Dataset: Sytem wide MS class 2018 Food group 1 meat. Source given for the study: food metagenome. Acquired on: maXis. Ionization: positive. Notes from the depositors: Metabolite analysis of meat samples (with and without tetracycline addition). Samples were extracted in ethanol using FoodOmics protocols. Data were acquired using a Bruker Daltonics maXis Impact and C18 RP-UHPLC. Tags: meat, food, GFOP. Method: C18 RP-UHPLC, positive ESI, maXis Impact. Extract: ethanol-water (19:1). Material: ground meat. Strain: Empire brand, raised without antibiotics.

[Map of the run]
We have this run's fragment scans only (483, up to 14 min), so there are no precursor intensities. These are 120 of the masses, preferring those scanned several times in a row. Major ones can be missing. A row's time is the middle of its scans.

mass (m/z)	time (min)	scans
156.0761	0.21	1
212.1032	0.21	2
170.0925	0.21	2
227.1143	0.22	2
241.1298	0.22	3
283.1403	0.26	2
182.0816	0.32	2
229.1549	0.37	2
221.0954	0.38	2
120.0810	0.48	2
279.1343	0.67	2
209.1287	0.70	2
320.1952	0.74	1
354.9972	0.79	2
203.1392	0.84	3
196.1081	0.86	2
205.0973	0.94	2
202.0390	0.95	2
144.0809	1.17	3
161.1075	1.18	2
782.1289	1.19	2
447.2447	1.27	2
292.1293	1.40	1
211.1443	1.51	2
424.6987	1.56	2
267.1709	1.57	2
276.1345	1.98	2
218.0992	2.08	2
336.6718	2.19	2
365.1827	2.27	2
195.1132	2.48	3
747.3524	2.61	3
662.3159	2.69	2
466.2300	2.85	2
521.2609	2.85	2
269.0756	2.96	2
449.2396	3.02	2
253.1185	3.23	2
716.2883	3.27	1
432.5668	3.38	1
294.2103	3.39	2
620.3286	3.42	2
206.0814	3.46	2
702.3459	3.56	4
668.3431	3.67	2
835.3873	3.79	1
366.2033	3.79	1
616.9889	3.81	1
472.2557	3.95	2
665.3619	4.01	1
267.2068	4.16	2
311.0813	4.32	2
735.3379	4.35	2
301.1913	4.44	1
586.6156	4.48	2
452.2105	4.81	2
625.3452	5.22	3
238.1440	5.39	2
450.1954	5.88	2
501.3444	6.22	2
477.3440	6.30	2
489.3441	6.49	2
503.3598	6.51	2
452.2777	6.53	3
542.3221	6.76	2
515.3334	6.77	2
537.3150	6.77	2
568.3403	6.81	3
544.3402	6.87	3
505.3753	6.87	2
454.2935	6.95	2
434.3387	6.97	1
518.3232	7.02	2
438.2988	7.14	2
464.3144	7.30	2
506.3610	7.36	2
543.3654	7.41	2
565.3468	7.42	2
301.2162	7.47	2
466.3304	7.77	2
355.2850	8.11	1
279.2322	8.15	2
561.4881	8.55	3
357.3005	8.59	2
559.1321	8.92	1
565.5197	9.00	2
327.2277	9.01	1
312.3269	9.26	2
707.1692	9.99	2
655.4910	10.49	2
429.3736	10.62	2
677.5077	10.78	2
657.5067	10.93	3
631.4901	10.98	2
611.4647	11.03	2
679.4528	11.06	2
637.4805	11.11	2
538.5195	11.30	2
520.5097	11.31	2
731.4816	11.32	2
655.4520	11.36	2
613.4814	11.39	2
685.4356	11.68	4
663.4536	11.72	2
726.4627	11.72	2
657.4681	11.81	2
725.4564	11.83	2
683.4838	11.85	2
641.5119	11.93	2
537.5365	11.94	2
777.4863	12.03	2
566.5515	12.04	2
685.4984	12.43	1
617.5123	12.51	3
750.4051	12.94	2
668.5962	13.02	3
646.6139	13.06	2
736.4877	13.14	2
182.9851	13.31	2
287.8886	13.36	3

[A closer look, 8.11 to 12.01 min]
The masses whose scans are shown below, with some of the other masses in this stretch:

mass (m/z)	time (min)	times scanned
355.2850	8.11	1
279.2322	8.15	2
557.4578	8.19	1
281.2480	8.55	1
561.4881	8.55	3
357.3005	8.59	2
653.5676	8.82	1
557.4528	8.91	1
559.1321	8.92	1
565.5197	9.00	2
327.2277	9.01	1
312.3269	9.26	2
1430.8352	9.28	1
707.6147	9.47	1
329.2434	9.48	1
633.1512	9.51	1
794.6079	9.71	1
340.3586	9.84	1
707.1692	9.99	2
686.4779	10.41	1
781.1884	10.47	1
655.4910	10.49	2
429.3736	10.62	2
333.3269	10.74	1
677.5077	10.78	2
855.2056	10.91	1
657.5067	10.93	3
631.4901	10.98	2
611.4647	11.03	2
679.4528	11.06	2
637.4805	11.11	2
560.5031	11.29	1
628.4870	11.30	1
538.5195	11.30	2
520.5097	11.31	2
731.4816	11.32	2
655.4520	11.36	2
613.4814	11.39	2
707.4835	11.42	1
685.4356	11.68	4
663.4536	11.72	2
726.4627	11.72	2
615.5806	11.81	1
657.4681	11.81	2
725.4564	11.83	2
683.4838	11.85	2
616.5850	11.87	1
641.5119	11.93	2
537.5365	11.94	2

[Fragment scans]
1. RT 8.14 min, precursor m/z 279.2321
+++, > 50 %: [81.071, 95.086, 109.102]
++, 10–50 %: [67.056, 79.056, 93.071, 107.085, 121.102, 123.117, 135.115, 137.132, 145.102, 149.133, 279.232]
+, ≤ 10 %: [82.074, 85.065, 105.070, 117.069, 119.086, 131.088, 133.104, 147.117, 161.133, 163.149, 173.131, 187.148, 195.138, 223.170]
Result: Probably FA 18:3, C18H30O2, as [M+H]+. Confidence 0.82.

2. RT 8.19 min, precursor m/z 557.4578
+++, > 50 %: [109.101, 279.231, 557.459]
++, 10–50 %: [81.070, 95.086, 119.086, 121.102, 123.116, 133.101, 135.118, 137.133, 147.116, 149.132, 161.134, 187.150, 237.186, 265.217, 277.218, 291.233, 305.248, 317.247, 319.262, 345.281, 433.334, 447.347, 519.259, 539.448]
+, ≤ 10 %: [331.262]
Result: Elutes with scan 1, and the two masses fit one molecule, C18H30O2, as [M+H]+ there and [2M+H]+ here. The ion is then C36H61O4+.

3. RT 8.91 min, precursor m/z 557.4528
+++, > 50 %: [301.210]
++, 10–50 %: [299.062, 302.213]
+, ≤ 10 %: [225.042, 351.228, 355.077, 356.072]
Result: Reads as siloxane background ion. This scan alone may not settle the call. Confidence 0.93.

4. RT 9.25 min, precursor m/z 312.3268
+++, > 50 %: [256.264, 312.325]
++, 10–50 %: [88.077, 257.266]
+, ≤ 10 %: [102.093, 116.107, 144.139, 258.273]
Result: C20H42NO+; most likely C20H41NO as [M+H]+. No structure assigned. Confidence 0.99.
Ranked candidates for C20H41NO [M+H]+: 0.09 Palmitamide, N-isobutyl-, CCCCCCCCCCCCCCCC(=O)NCC(C)C; 0.08 N-butylhexadecanamide, CCCCCCCCCCCCCCCC(=O)NCCCC; 0.83 something else

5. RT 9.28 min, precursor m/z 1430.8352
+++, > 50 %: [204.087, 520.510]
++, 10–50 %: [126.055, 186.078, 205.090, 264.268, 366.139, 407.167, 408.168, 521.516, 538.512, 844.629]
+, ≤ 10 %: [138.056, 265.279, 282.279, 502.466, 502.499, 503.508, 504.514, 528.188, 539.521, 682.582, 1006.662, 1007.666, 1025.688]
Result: Tentatively i-Forssman d18:1/16:0, CCCCCCCCCCCCCC=CC(O)C(COC1OC(CO)C(OC2OC(CO)C(O)C(OC3OC(CO)C(O)C(OC4OC(CO)C(O)C(OC5OC(CO)C(O)C(O)C5NC(C)=O)C4NC(C)=O)C3O)C2O)C(O)C1O)NC(=O)CCCCCCCCCCCCCCC or a related isomer (C68H123N3O28, [M+H]+).

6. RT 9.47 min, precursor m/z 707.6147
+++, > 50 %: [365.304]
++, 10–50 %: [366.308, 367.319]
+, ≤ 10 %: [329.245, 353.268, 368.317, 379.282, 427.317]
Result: Tentative composition C42H84NaO6+. Confidence 0.89.

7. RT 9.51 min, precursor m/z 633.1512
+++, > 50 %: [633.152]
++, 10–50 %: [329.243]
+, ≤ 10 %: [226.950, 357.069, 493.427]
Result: Reads as siloxane background ion. This scan alone may not settle the call. Confidence 0.93.

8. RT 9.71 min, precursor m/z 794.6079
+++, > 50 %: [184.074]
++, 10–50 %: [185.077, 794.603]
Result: Probably PC O-38:5, C46H84NO7P, as [M+H]+. Confidence 0.86.

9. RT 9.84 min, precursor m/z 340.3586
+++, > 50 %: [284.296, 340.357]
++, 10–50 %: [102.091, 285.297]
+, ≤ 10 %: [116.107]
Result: Tentatively N-butyloctadecanamide, CCCCCCCCCCCCCCCCCC(=O)NCCCC or a related isomer (C22H45NO, [M+H]+). Confidence 0.51.
Ranked candidates for C22H45NO [M+H]+: 0.13 N-butyloctadecanamide, CCCCCCCCCCCCCCCCCC(=O)NCCCC; 0.87 something else

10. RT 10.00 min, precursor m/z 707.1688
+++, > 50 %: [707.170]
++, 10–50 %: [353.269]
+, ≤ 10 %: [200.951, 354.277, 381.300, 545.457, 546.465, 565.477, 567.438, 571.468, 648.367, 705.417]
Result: Reads as siloxane background ion. This scan alone may not settle the call. Confidence 0.93.

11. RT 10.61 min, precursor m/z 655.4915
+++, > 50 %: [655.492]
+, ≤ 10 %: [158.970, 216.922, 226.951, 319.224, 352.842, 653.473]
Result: Tentative composition C39H68NaO6+. This scan alone may not settle the call.

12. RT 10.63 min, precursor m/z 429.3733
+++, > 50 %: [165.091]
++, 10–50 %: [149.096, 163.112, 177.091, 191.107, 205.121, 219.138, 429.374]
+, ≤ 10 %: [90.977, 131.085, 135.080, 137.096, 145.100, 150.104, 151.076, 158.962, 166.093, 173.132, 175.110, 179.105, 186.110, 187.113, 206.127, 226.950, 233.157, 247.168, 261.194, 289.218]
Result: C29H49O2+; most likely C29H48O2 as [M+H]+. No structure assigned. Confidence 0.71. Likely class: Prenol lipids.

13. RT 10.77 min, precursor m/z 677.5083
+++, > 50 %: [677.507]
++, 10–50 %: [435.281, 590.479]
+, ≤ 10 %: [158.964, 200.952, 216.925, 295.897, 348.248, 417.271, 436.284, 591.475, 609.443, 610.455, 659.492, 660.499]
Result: Tentative composition C37H70N2NaO7+. The call may need more than this one scan.

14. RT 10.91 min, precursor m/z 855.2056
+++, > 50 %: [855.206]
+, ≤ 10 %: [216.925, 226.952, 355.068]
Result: Reads as siloxane background ion. This scan alone may not settle the call. Confidence 0.93.

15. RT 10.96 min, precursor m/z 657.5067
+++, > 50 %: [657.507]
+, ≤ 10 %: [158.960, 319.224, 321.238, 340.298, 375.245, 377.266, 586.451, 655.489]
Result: Ion formula C39H70NaO6+; adduct and structure open. This scan alone may not settle the call.

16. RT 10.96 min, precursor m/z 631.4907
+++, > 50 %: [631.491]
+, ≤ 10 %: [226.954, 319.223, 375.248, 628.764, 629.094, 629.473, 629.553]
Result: Ion formula C37H68NaO6+; adduct and structure open. This scan alone may not settle the call.

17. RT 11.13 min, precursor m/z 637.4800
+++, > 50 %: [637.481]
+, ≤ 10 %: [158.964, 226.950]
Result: Tentative composition C39H66NaO5+. This scan alone may not settle the call.

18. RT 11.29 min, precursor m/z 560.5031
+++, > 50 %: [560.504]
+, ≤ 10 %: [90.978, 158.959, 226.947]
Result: Tentative composition C36H66NO3+. This scan alone may not settle the call.

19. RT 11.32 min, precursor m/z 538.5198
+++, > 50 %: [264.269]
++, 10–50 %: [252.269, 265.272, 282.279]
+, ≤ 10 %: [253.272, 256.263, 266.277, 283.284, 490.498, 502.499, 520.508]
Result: Fragments are those of a ceramide. Mass fits Cer 18:1;O2/16:0, C34H67NO3, as [M+H]+.

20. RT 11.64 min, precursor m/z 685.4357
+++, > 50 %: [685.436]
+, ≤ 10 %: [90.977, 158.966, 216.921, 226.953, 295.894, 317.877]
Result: Ion formula C42H63NaO4P+; adduct and structure open. This ion alone may not settle the call.

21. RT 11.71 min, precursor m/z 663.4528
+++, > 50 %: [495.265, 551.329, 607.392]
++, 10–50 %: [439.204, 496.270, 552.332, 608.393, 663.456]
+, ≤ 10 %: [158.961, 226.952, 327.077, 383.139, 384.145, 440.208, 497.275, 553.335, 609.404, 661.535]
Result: Level 2: Tris(2,4-di-tert-butylphenyl)phosphate | C42H63O4P | [M+H]+ | C(C)(C)(C)c1ccc(OP(=O)(Oc2ccc(C(C)(C)C)cc2C(C)(C)C)Oc2ccc(C(C)(C)C)cc2C(C)(C)C)c(C(C)(C)C)c1

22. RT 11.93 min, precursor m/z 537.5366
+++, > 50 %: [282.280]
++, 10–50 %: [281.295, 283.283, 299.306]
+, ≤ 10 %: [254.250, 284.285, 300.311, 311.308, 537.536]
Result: Tentatively N-[2-(hexadecanoylamino)ethyl]hexadecanamide, CCCCCCCCCCCCCCCC(=O)NCCNC(=O)CCCCCCCCCCCCCCC or a related isomer (C34H68N2O2, [M+H]+). Confidence 0.68.

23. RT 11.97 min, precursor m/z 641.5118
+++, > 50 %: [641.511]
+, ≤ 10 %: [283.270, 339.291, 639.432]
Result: Tentative composition C39H70NaO5+. This scan alone may not settle the call.

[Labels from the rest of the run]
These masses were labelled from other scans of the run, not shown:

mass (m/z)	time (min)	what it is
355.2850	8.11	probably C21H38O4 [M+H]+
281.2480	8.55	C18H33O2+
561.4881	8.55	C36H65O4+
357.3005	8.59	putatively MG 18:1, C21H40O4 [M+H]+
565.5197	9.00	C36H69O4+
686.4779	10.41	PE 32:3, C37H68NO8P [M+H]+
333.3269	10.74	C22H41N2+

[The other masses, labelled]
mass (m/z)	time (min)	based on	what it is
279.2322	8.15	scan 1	likely FA 18:3, C18H30O2 [M+H]+
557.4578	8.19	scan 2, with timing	probably [2M+H]+ of the molecule that gives 279.2322 (likely FA 18:3)
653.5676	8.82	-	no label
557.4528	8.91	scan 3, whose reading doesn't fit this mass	no label
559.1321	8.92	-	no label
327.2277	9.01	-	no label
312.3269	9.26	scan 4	probably C20H41NO [M+H]+
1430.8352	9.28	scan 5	tentatively i-Forssman d18:1/16:0 or an isomer, C68H123N3O28 [M+H]+
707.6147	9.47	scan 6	tentatively C42H84NaO6+
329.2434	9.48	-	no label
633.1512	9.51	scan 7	probably a siloxane background ion
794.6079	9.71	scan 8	likely PC O-38:5, C46H84NO7P [M+H]+
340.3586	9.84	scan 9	tentatively N-butyloctadecanamide or an isomer, C22H45NO [M+H]+
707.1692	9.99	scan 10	probably a siloxane background ion
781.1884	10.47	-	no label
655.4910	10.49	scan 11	tentatively C39H68NaO6+
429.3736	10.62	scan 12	probably C29H48O2 [M+H]+
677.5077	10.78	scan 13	tentatively C37H70N2NaO7+
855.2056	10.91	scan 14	probably a siloxane background ion
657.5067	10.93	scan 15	probably C39H70NaO6+
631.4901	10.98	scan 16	probably C37H68NaO6+
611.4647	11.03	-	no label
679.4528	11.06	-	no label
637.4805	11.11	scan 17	tentatively C39H66NaO5+
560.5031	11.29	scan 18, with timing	tentatively C36H66NO3+, though it may just be [M+Na]+ of the molecule that gives 538.5195 (Cer 18:1;O2/16:0)
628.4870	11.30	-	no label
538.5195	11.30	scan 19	Cer 18:1;O2/16:0, C34H67NO3 [M+H]+
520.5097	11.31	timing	probably [M+H-H2O]+ of the molecule that gives 538.5195 (Cer 18:1;O2/16:0)
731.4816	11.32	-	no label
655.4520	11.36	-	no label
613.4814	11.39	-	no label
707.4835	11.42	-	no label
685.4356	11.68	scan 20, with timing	probably [M+Na]+ of the molecule that gives 663.4536 (putatively Tris(2,4-di-tert-butylphenyl)phosphate), usually a lab contaminant
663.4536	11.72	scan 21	putatively Tris(2,4-di-tert-butylphenyl)phosphate, C42H63O4P [M+H]+, usually a lab contaminant
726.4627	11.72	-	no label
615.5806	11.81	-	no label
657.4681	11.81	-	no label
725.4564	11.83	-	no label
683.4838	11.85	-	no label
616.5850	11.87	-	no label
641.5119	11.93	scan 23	tentatively C39H70NaO5+
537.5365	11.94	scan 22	tentatively N-[2-(hexadecanoylamino)ethyl]hexadecanamide or an isomer, C34H68N2O2 [M+H]+, usually a lab contaminant

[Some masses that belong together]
- At 8.15 min, 2 masses probably come from one molecule, likely FA 18:3 (C18H30O2): 279.2322 [M+H]+ and 557.4578 [2M+H]+.
- At 11.30 min, 2 masses probably come from one molecule, Cer 18:1;O2/16:0 (C34H67NO3): 538.5195 [M+H]+ and 520.5097 [M+H-H2O]+.
- At 11.72 min, 2 masses probably come from one molecule, putatively Tris(2,4-di-tert-butylphenyl)phosphate (C42H63O4P), usually a lab contaminant: 663.4536 [M+H]+ and 685.4356 [M+Na]+.